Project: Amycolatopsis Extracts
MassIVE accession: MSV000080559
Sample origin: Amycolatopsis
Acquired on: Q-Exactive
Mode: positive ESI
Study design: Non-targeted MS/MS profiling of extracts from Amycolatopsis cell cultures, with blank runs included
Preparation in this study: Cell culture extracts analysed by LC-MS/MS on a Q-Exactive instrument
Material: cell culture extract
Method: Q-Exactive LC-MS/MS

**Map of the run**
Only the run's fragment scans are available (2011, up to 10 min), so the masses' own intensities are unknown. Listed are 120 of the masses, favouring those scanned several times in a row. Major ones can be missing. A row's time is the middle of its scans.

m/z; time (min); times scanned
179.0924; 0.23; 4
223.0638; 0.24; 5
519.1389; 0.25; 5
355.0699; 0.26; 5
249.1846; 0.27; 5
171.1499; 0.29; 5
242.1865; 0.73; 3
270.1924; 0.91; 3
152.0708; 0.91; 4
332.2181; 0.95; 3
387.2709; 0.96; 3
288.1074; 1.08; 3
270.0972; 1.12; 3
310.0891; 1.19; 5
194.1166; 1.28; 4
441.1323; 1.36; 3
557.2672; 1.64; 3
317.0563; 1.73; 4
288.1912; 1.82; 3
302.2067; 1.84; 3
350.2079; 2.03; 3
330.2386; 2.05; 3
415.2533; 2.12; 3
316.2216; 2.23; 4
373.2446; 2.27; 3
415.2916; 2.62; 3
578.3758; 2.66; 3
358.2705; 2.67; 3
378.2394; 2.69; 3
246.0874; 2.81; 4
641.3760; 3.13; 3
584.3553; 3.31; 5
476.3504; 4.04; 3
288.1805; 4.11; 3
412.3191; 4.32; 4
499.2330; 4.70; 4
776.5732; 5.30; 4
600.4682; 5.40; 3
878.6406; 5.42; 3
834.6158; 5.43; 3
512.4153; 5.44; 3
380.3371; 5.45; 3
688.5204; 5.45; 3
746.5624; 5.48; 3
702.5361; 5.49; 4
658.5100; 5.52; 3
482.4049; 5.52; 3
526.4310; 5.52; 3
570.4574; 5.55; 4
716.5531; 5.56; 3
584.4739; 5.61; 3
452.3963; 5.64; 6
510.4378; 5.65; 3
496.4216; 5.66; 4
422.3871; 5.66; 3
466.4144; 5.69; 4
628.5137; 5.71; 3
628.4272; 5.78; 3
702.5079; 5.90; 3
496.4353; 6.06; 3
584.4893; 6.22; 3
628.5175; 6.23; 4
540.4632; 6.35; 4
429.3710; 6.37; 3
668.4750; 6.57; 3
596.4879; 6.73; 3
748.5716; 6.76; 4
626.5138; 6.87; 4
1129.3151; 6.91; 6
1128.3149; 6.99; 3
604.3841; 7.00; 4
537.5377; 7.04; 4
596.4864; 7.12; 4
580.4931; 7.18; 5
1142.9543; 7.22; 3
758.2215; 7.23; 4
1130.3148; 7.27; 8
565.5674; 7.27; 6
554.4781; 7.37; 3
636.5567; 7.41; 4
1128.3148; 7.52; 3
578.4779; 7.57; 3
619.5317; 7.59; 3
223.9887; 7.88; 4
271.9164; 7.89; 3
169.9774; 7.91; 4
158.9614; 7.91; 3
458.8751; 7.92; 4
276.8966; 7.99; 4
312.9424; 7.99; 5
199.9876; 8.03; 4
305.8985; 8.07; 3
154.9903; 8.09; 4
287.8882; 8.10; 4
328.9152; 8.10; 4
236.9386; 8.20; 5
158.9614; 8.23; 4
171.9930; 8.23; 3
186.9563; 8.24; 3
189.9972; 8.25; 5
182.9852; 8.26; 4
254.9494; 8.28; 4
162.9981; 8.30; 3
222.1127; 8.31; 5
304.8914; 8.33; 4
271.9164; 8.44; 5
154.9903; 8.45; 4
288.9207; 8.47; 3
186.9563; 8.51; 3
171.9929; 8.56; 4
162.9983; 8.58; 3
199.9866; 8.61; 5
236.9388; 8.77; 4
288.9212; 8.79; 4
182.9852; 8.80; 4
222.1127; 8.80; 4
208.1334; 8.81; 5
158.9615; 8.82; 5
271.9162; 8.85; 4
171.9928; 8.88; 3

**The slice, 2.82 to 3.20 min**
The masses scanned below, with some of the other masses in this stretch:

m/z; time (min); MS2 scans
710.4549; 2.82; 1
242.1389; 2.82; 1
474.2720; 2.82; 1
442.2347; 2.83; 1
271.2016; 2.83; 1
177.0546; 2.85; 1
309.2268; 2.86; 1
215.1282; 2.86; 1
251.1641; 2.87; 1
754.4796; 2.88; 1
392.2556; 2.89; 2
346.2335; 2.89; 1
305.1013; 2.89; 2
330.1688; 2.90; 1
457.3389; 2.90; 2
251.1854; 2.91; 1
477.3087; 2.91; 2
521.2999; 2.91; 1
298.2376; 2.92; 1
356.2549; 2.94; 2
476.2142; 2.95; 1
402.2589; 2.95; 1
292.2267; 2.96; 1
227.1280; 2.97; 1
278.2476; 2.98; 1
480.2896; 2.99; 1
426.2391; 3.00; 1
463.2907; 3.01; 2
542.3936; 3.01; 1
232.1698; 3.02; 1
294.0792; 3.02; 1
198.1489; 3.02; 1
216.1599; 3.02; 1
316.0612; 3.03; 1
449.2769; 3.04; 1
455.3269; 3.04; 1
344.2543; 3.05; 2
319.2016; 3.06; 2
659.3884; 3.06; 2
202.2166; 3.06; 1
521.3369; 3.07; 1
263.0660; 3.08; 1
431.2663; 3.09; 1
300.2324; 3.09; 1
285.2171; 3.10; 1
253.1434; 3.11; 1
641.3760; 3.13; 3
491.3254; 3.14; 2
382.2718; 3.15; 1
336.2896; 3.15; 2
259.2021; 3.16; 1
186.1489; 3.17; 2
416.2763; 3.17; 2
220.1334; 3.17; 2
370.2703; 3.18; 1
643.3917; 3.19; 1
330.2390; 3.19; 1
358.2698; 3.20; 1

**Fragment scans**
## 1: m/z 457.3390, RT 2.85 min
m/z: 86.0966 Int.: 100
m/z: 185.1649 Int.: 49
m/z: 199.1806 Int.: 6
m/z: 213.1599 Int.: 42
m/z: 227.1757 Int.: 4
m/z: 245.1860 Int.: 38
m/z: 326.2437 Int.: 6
Assigned product ions: 245.1860 C12H25N2O3+, 213.1599 C11H21N2O2+, 185.1649 C10H21N2O+, 86.0966 C5H12N+. Likely formula C23H44N4O5 ([M+H]+, ion C23H45N4O5+). (p = 0.98)

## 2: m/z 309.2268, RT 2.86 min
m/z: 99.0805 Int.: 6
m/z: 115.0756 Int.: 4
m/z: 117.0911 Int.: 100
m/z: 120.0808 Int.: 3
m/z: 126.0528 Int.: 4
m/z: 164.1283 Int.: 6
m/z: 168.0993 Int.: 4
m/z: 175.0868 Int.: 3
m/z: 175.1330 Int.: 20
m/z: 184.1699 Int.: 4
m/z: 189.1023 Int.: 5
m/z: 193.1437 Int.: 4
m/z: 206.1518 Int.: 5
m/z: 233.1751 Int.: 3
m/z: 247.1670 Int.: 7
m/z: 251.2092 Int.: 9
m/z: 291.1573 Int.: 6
Likely formula C15H32O6 ([M+H]+, ion C15H33O6+). (p = 0.96). Likely class: Organooxygen compounds.
Possible structures for C15H32O6 [M+H]+ (probability):
PPG (5), CC(O)COC(C)COC(C)COC(C)COC(C)CO: 19%
OCCCOCCCOCCCOCCCOCCCO: 10%
CC(O)COCC(C)OC(C)COCC(C)OC(C)CO: 8%
CC(O)COC(C)COCC(C)OCC(C)OCC(C)O: 5%
CC(O)COCC(C)OCC(C)OCC(C)OCC(C)O (in silico): 3%
not listed: 55%

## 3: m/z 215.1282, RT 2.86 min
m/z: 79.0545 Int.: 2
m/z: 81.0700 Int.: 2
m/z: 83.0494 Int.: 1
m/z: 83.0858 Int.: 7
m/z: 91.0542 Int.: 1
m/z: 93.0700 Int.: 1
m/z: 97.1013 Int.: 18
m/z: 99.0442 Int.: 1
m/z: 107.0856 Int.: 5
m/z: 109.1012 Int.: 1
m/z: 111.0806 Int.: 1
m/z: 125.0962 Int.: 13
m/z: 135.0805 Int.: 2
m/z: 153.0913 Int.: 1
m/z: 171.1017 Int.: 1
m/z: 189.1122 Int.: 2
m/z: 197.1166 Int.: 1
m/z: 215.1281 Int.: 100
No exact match. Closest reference: Azelaic acid, O=C(O)CCCCCCCC(=O)O ([M+H]+ 189.1121), shifted by +26.0157 (+C2H2). Formula C11H18O4, [M+H]+. Most simply C2H2 more (two carbons and a double bond), position undetermined. Treat the relationship as a lead only.

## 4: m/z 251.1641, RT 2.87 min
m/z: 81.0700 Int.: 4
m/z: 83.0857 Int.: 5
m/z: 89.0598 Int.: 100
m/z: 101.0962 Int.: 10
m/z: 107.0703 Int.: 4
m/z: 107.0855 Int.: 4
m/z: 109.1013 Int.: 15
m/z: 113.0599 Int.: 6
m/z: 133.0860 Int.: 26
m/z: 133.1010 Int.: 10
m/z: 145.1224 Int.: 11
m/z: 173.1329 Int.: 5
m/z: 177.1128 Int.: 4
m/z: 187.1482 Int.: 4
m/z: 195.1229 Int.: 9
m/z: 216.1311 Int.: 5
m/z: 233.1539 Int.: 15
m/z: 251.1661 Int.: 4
Assigned product ions: 233.1539 C15H21O2+, 109.1013 C8H13+. Composition C15H23O3+; not identified further. (p = 1.00)

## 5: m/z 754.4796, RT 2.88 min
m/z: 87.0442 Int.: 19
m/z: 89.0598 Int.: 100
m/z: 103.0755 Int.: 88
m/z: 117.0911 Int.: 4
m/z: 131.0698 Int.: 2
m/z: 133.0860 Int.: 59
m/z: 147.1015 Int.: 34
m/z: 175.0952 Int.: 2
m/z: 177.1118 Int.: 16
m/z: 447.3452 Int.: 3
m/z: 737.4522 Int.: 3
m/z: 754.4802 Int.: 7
Fragment formulas: 133.0860 C6H13O3+, 103.0755 C5H11O2+, 89.0598 C4H9O2+. Likely formula C33H68O17 ([M+NH4]+, ion C33H72NO17+). (p = 0.94). Likely class: Organooxygen compounds.
Possible structures for C33H68O17 [M+NH4]+ (probability):
COCCOCCOCCOCCOCCOCCOCCOCCOCCOCCOCCOCCOCCOCCOCCOCCO: 48%
not listed: 52%

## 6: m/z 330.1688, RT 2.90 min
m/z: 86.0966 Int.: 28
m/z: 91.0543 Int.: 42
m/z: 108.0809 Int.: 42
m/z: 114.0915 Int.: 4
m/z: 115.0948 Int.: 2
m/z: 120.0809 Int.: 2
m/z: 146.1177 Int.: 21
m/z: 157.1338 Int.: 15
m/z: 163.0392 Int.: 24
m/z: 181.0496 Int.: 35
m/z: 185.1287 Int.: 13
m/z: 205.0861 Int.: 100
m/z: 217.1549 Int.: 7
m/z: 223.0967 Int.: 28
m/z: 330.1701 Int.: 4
Fragments with one fitting formula: 157.1338 C8H17N2O+, 146.1177 C7H16NO2+, 108.0809 C7H10N+, 91.0543 C7H7+, 86.0966 C5H12N+. Candidate ion formulas, none certain: C19H24NO4+, score 0.25.

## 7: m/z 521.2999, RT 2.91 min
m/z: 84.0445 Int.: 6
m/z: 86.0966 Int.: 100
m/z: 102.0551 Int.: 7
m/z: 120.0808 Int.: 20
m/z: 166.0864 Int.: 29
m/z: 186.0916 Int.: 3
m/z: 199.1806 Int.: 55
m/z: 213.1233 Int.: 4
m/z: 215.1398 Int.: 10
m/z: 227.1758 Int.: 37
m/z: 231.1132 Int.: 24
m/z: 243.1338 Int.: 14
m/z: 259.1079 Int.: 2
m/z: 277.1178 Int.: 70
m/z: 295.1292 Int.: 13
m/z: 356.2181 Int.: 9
Likely formula C26H40N4O7 ([M+H]+, ion C26H41N4O7+). (p = 0.99).
Possible structures for C26H40N4O7 [M+H]+ (probability):
CCC(C)C(N)C(=O)NC(C(=O)NC(CCC(=O)O)C(=O)NC(Cc1ccccc1)C(=O)O)C(C)CC (in silico): 11%
CCC(C)C(N)C(=O)NC(CC(C)C)C(=O)NC(CCC(=O)O)C(=O)NC(Cc1ccccc1)C(=O)O (in silico): 4%
CCC(C)C(NC(=O)C(N)CC(C)C)C(=O)NC(CCC(=O)O)C(=O)NC(Cc1ccccc1)C(=O)O (in silico): 4%
not listed: 81%

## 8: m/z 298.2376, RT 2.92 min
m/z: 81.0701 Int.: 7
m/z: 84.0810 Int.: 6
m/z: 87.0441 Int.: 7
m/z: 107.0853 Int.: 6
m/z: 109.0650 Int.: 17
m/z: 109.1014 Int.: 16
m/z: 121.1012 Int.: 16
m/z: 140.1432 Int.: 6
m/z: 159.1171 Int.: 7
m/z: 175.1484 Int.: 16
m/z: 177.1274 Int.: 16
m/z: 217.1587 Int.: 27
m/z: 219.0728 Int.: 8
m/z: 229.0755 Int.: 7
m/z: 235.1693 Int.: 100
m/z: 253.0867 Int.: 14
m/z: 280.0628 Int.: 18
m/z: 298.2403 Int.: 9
Likely formula C17H28O3 ([M+NH4]+, ion C17H32NO3+). (p = 0.90)

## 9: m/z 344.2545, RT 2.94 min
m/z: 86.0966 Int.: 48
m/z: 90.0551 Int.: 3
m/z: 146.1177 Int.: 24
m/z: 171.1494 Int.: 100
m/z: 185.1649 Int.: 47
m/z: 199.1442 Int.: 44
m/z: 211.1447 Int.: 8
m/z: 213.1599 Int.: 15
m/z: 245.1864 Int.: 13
Likely formula C17H33N3O4 ([M+H]+, ion C17H34N3O4+). (p = 0.99) Likely class: Polypeptides.

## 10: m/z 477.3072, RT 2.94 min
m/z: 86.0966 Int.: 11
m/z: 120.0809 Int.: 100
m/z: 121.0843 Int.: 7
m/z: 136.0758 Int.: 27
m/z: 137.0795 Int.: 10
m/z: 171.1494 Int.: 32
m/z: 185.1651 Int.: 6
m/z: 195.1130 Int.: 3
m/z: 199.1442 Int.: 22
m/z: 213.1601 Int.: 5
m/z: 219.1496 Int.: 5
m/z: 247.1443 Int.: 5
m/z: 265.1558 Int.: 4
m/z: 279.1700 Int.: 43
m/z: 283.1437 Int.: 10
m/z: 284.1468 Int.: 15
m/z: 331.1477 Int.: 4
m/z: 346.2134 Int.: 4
Assigned product ions: 279.1700 C15H23N2O3+, 171.1494 C9H19N2O+, 120.0809 C8H10N+. Likely formula C25H40N4O5 ([M+H]+, ion C25H41N4O5+). (p = 0.98) Likely class: Polypeptides.

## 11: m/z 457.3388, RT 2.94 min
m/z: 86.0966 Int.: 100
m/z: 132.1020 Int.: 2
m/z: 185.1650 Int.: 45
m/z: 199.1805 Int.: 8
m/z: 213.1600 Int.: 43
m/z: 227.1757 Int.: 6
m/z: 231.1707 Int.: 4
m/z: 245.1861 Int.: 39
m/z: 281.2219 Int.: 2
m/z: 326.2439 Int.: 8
Likely formula C23H44N4O5 ([M+H]+, ion C23H45N4O5+). (p = 0.98)

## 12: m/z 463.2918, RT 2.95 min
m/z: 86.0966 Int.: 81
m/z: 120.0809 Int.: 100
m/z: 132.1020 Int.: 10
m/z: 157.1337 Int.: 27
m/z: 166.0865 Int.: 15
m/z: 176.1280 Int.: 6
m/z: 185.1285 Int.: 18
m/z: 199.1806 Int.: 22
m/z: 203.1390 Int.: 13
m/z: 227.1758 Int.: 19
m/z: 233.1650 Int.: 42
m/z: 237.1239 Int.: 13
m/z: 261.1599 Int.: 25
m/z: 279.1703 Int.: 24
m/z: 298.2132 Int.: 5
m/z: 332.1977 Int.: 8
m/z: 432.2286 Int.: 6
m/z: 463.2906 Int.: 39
Fragments: 120.0809 C8H10N+, 86.0966 C5H12N+. Likely formula C24H38N4O5 ([M+H]+, ion C24H39N4O5+). (p = 0.95). Likely class: Polypeptides.
Possible structures for C24H38N4O5 [M+H]+ (probability):
CC(C)CC(N)C(=O)NC(CC(C)C)C(=O)NC(C)C(=O)NC(Cc1ccccc1)C(=O)O: 18%
CCC(C)C(NC(=O)C(N)CC(C)C)C(=O)NC(C)C(=O)NC(Cc1ccccc1)C(=O)O (in silico): 3%
not listed: 79%

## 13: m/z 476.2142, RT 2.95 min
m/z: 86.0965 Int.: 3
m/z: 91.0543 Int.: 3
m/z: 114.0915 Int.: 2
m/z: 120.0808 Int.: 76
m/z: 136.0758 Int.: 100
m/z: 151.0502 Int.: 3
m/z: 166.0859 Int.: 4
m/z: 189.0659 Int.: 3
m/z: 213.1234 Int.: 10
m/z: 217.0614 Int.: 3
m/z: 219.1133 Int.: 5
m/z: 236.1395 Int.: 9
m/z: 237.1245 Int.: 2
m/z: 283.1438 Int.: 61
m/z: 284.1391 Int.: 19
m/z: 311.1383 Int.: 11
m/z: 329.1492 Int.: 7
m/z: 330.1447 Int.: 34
Fragments with one fitting formula: 136.0758 C8H10NO+, 120.0808 C8H10N+.

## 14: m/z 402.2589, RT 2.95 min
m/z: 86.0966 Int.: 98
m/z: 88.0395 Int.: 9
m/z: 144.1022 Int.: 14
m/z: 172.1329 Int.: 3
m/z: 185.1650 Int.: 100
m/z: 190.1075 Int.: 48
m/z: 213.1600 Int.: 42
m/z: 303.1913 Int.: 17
Likely formula C19H35N3O6 ([M+H]+, ion C19H36N3O6+). (p = 0.96) Likely class: Polypeptides.

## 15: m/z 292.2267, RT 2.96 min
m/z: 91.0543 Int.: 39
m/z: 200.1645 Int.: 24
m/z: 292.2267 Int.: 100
Likely formula C18H30NO2 ([M]+, ion C18H30NO2+). (p = 0.86).
Possible structures (probability):
C[N+](C)(CCCCCCCCC(=O)O)Cc1ccccc1 as [M]+ (in silico): 16%
11-(benzylamino)undecanoic acid, O=C(O)CCCCCCCCCCNCc1ccccc1 as [M+H]+: 4%
not listed: 80%

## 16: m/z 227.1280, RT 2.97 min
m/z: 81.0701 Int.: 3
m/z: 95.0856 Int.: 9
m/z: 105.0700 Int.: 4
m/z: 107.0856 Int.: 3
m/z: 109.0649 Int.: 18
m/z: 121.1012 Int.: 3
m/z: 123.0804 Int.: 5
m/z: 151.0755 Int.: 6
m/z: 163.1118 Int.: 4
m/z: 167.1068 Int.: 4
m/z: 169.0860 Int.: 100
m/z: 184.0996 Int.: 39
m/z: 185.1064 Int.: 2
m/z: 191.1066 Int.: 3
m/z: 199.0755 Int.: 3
Fragments: 169.0860 C9H13O3+, 109.0649 C7H9O+. Likely formula C12H18O4 ([M+H]+, ion C12H19O4+). (p = 0.95).
Possible structures for C12H18O4 [M+H]+ (probability):
CC(=O)CC1CCC2OC3COCC2(C3)O1: 21%
not listed: 79%

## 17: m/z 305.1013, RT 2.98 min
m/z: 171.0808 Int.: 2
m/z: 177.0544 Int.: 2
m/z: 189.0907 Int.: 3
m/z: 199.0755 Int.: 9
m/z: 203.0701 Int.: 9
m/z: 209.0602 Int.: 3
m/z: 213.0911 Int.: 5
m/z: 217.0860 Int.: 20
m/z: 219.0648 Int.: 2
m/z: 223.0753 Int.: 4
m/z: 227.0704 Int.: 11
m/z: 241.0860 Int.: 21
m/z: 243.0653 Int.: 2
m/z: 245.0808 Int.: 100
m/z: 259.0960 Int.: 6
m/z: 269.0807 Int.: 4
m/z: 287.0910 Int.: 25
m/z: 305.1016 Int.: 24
Best ion formula, uncertain: C16H17O6+. This ion alone may not settle the call. (p = 0.83)

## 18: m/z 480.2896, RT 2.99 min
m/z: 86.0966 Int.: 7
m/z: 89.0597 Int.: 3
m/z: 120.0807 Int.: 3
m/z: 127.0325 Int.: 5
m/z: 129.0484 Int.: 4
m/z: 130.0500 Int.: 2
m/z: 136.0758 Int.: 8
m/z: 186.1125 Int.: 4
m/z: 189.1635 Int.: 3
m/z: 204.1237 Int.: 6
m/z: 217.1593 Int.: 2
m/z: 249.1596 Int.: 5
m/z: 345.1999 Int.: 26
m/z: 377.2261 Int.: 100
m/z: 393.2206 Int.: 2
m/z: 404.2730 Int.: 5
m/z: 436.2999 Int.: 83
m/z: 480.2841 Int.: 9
Precursor loses CO2 to 436.2999. Fragments with one fitting formula: 136.0758 C8H10NO+, 86.0966 C5H12N+. Candidate ion formulas, none certain: C25H42N3O4S+, score 0.30.

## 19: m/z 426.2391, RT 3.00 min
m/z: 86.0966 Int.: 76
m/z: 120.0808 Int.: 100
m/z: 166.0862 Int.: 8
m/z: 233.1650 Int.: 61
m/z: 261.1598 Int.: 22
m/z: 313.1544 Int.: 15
Likely formula C24H31N3O4 ([M+H]+, ion C24H32N3O4+). (p = 0.99). Likely class: Polypeptides.
Possible structures for C24H31N3O4 [M+H]+ (probability):
Phe-Leu-Phe, CC(C)CC(NC(=O)C(N)Cc1ccccc1)C(=O)NC(Cc1ccccc1)C(=O)O: 25%
Leu-Phe-Phe, CC(C)CC(N)C(=O)NC(Cc1ccccc1)C(=O)NC(Cc1ccccc1)C(=O)O: 14%
Phe-Phe-Leu, CC(C)CC(NC(=O)C(Cc1ccccc1)NC(=O)C(N)Cc1ccccc1)C(=O)O: 4%
Phe-Ile-Phe, CCC(C)C(NC(=O)C(N)Cc1ccccc1)C(=O)NC(Cc1ccccc1)C(=O)O: 3%
not listed: 54%

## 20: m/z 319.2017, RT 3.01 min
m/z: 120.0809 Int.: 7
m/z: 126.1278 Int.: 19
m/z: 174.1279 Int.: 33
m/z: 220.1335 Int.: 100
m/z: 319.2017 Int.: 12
Fragment formulas: 220.1335 C13H18NO2+, 174.1279 C12H16N+. Best ion formula, uncertain: C18H27N2O3+. (p = 0.54)

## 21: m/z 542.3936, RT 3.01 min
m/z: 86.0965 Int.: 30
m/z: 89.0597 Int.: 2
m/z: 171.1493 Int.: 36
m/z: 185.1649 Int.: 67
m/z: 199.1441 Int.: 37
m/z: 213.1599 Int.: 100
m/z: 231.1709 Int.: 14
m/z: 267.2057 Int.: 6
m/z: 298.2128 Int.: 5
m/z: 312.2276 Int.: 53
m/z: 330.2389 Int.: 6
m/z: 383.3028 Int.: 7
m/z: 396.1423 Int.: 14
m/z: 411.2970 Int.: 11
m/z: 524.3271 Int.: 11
Likely formula C27H51N5O6 ([M+H]+, ion C27H52N5O6+). (p = 0.97)

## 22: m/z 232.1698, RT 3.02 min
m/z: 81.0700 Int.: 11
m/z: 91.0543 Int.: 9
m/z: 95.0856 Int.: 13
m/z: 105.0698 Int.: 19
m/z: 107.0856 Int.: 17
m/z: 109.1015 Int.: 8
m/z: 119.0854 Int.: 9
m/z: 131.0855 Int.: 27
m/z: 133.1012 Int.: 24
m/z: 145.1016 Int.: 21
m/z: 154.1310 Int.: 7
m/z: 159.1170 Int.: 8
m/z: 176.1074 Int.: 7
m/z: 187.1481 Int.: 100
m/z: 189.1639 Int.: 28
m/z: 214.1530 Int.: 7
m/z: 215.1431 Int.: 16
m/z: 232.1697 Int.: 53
Composition C15H22NO+; not identified further. (p = 1.00)

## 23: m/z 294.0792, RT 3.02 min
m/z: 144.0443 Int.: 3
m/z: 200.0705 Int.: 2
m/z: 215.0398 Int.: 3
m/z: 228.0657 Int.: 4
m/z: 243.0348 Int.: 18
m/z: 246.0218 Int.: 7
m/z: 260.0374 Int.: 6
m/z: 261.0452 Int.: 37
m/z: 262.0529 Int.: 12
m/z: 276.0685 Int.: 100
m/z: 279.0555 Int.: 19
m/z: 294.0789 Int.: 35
Likely formula C14H15NO4S ([M+H]+, ion C14H16NO4S+). (p = 0.83)

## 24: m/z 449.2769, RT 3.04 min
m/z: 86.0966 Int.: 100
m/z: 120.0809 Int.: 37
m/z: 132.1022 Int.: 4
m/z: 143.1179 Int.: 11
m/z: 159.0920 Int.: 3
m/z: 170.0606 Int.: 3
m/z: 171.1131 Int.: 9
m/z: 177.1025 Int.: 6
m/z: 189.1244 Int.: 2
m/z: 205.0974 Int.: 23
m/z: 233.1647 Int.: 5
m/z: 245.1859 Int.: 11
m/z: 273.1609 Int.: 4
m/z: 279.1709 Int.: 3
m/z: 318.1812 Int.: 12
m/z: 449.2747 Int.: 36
Likely formula C23H36N4O5 ([M+H]+, ion C23H37N4O5+). (p = 0.99) Likely class: Polypeptides.

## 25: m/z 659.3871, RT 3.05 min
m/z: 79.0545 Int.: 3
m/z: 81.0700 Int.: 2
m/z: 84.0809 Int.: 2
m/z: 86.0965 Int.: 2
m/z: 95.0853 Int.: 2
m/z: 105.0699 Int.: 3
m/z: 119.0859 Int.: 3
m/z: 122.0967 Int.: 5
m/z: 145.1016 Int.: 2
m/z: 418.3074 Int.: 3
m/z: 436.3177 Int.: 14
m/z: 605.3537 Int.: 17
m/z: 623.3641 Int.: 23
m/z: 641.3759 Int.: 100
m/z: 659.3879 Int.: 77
Precursor loses H2O to 641.3759, 2 H2O to 623.3641, 3 H2O to 605.3537. Fragments with one fitting formula: 122.0967 C8H12N+. Candidate ion formulas, none certain: C31H55N4O11+, score 0.27; C34H56N2NaO9+, score 0.08.

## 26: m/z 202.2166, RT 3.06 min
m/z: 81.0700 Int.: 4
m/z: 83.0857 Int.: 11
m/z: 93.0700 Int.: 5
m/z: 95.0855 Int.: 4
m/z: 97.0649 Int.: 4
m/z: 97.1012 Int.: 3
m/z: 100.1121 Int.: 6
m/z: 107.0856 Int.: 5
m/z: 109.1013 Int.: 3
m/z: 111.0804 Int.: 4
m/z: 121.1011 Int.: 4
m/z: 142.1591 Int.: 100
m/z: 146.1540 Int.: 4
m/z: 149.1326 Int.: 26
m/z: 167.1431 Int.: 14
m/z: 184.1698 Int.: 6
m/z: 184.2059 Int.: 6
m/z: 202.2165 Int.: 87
Likely formula C12H27NO ([M+H]+, ion C12H28NO+). (p = 0.96)

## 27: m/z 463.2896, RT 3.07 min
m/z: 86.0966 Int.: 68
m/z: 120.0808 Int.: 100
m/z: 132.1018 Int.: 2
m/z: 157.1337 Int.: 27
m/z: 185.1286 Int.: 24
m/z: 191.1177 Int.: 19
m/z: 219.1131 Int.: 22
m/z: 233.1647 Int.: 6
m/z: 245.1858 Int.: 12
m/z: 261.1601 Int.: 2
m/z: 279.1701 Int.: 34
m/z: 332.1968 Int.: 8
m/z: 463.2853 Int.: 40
Assigned product ions: 120.0808 C8H10N+, 86.0966 C5H12N+. Likely formula C24H38N4O5 ([M+H]+, ion C24H39N4O5+). (p = 0.98) Likely class: Polypeptides.

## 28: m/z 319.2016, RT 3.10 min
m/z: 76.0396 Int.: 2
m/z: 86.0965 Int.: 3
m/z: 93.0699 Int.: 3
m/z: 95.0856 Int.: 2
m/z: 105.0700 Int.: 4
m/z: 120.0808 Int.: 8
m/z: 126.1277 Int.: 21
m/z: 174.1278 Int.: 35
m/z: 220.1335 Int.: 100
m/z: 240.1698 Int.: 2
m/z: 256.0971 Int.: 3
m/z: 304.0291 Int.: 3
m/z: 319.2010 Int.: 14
Best ion formula, uncertain: C18H27N2O3+. (p = 0.54)

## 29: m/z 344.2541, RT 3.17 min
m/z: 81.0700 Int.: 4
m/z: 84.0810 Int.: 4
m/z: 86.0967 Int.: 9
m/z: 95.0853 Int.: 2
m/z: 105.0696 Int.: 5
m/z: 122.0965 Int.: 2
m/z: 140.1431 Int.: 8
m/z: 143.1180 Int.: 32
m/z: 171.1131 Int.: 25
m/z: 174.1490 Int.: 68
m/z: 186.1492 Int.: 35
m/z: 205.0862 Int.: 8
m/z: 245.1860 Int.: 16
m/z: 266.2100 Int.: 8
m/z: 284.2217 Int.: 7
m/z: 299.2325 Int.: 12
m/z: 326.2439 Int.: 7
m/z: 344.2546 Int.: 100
Fragments: 186.1492 C10H20NO2+, 174.1490 C9H20NO2+, 143.1180 C7H15N2O+. Best ion formula, uncertain: C17H34N3O4+. (p = 0.80)

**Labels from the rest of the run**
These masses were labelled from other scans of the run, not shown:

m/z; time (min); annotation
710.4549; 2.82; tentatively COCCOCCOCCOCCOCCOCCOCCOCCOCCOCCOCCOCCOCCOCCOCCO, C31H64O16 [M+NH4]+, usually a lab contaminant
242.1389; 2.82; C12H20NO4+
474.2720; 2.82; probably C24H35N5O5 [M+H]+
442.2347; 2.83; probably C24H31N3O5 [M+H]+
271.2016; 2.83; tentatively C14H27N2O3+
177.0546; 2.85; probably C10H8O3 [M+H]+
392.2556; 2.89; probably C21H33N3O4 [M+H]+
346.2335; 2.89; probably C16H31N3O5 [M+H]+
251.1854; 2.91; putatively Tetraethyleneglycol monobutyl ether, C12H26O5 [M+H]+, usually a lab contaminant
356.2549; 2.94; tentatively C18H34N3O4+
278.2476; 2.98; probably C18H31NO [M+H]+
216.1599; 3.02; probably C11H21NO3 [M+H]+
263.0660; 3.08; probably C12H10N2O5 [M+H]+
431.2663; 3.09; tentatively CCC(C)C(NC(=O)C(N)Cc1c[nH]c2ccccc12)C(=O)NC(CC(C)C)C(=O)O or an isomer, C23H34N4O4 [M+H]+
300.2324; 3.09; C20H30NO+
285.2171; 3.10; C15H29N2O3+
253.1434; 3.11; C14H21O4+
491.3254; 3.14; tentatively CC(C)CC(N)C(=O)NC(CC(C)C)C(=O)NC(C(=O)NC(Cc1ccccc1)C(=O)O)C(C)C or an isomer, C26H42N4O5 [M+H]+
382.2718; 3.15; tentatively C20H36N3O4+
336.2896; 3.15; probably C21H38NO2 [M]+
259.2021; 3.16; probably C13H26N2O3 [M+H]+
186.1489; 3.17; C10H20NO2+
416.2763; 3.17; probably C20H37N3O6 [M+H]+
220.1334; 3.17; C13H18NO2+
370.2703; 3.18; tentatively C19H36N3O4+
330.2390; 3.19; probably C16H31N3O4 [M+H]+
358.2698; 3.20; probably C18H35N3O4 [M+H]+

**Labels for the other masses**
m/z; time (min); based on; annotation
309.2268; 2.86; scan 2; probably C15H32O6 [M+H]+
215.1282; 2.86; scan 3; probably C11H18O4 [M+H]+
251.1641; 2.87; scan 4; C15H23O3+
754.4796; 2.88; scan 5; probably C33H68O17 [M+NH4]+
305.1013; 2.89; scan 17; tentatively C16H17O6+
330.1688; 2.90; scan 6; not assigned
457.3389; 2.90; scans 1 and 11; probably C23H44N4O5 [M+H]+
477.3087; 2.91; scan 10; probably C25H40N4O5 [M+H]+
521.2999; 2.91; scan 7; probably C26H40N4O7 [M+H]+
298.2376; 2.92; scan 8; probably C17H28O3 [M+NH4]+
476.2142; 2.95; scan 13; not assigned
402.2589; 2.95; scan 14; probably C19H35N3O6 [M+H]+
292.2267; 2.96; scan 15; probably C18H30NO2 [M]+
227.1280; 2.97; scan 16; probably C12H18O4 [M+H]+
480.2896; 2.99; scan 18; not assigned
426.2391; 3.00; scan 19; probably C24H31N3O4 [M+H]+
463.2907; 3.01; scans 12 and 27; probably C24H38N4O5 [M+H]+
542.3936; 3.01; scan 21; probably C27H51N5O6 [M+H]+
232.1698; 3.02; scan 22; C15H22NO+
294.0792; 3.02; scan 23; probably C14H15NO4S [M+H]+
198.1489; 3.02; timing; probably [M+H-H2O]+ of the molecule that gives 216.1599 (C11H21NO3)
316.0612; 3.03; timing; probably [M+Na]+ of the molecule that gives 294.0792 (C14H15NO4S)
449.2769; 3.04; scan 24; probably C23H36N4O5 [M+H]+
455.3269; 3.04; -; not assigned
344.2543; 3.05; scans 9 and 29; probably C17H33N3O4 [M+H]+
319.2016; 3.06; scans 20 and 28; tentatively C18H27N2O3+
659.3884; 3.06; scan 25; not assigned
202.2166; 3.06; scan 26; probably C12H27NO [M+H]+
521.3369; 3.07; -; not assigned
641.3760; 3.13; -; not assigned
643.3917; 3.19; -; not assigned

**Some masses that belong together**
- At 3.02 min, 2 masses probably come from one molecule, C14H15NO4S: 294.0792 [M+H]+ and 316.0612 [M+Na]+.
- At 3.02 min, 2 masses probably come from one molecule, C11H21NO3: 216.1599 [M+H]+ and 198.1489 [M+H-H2O]+.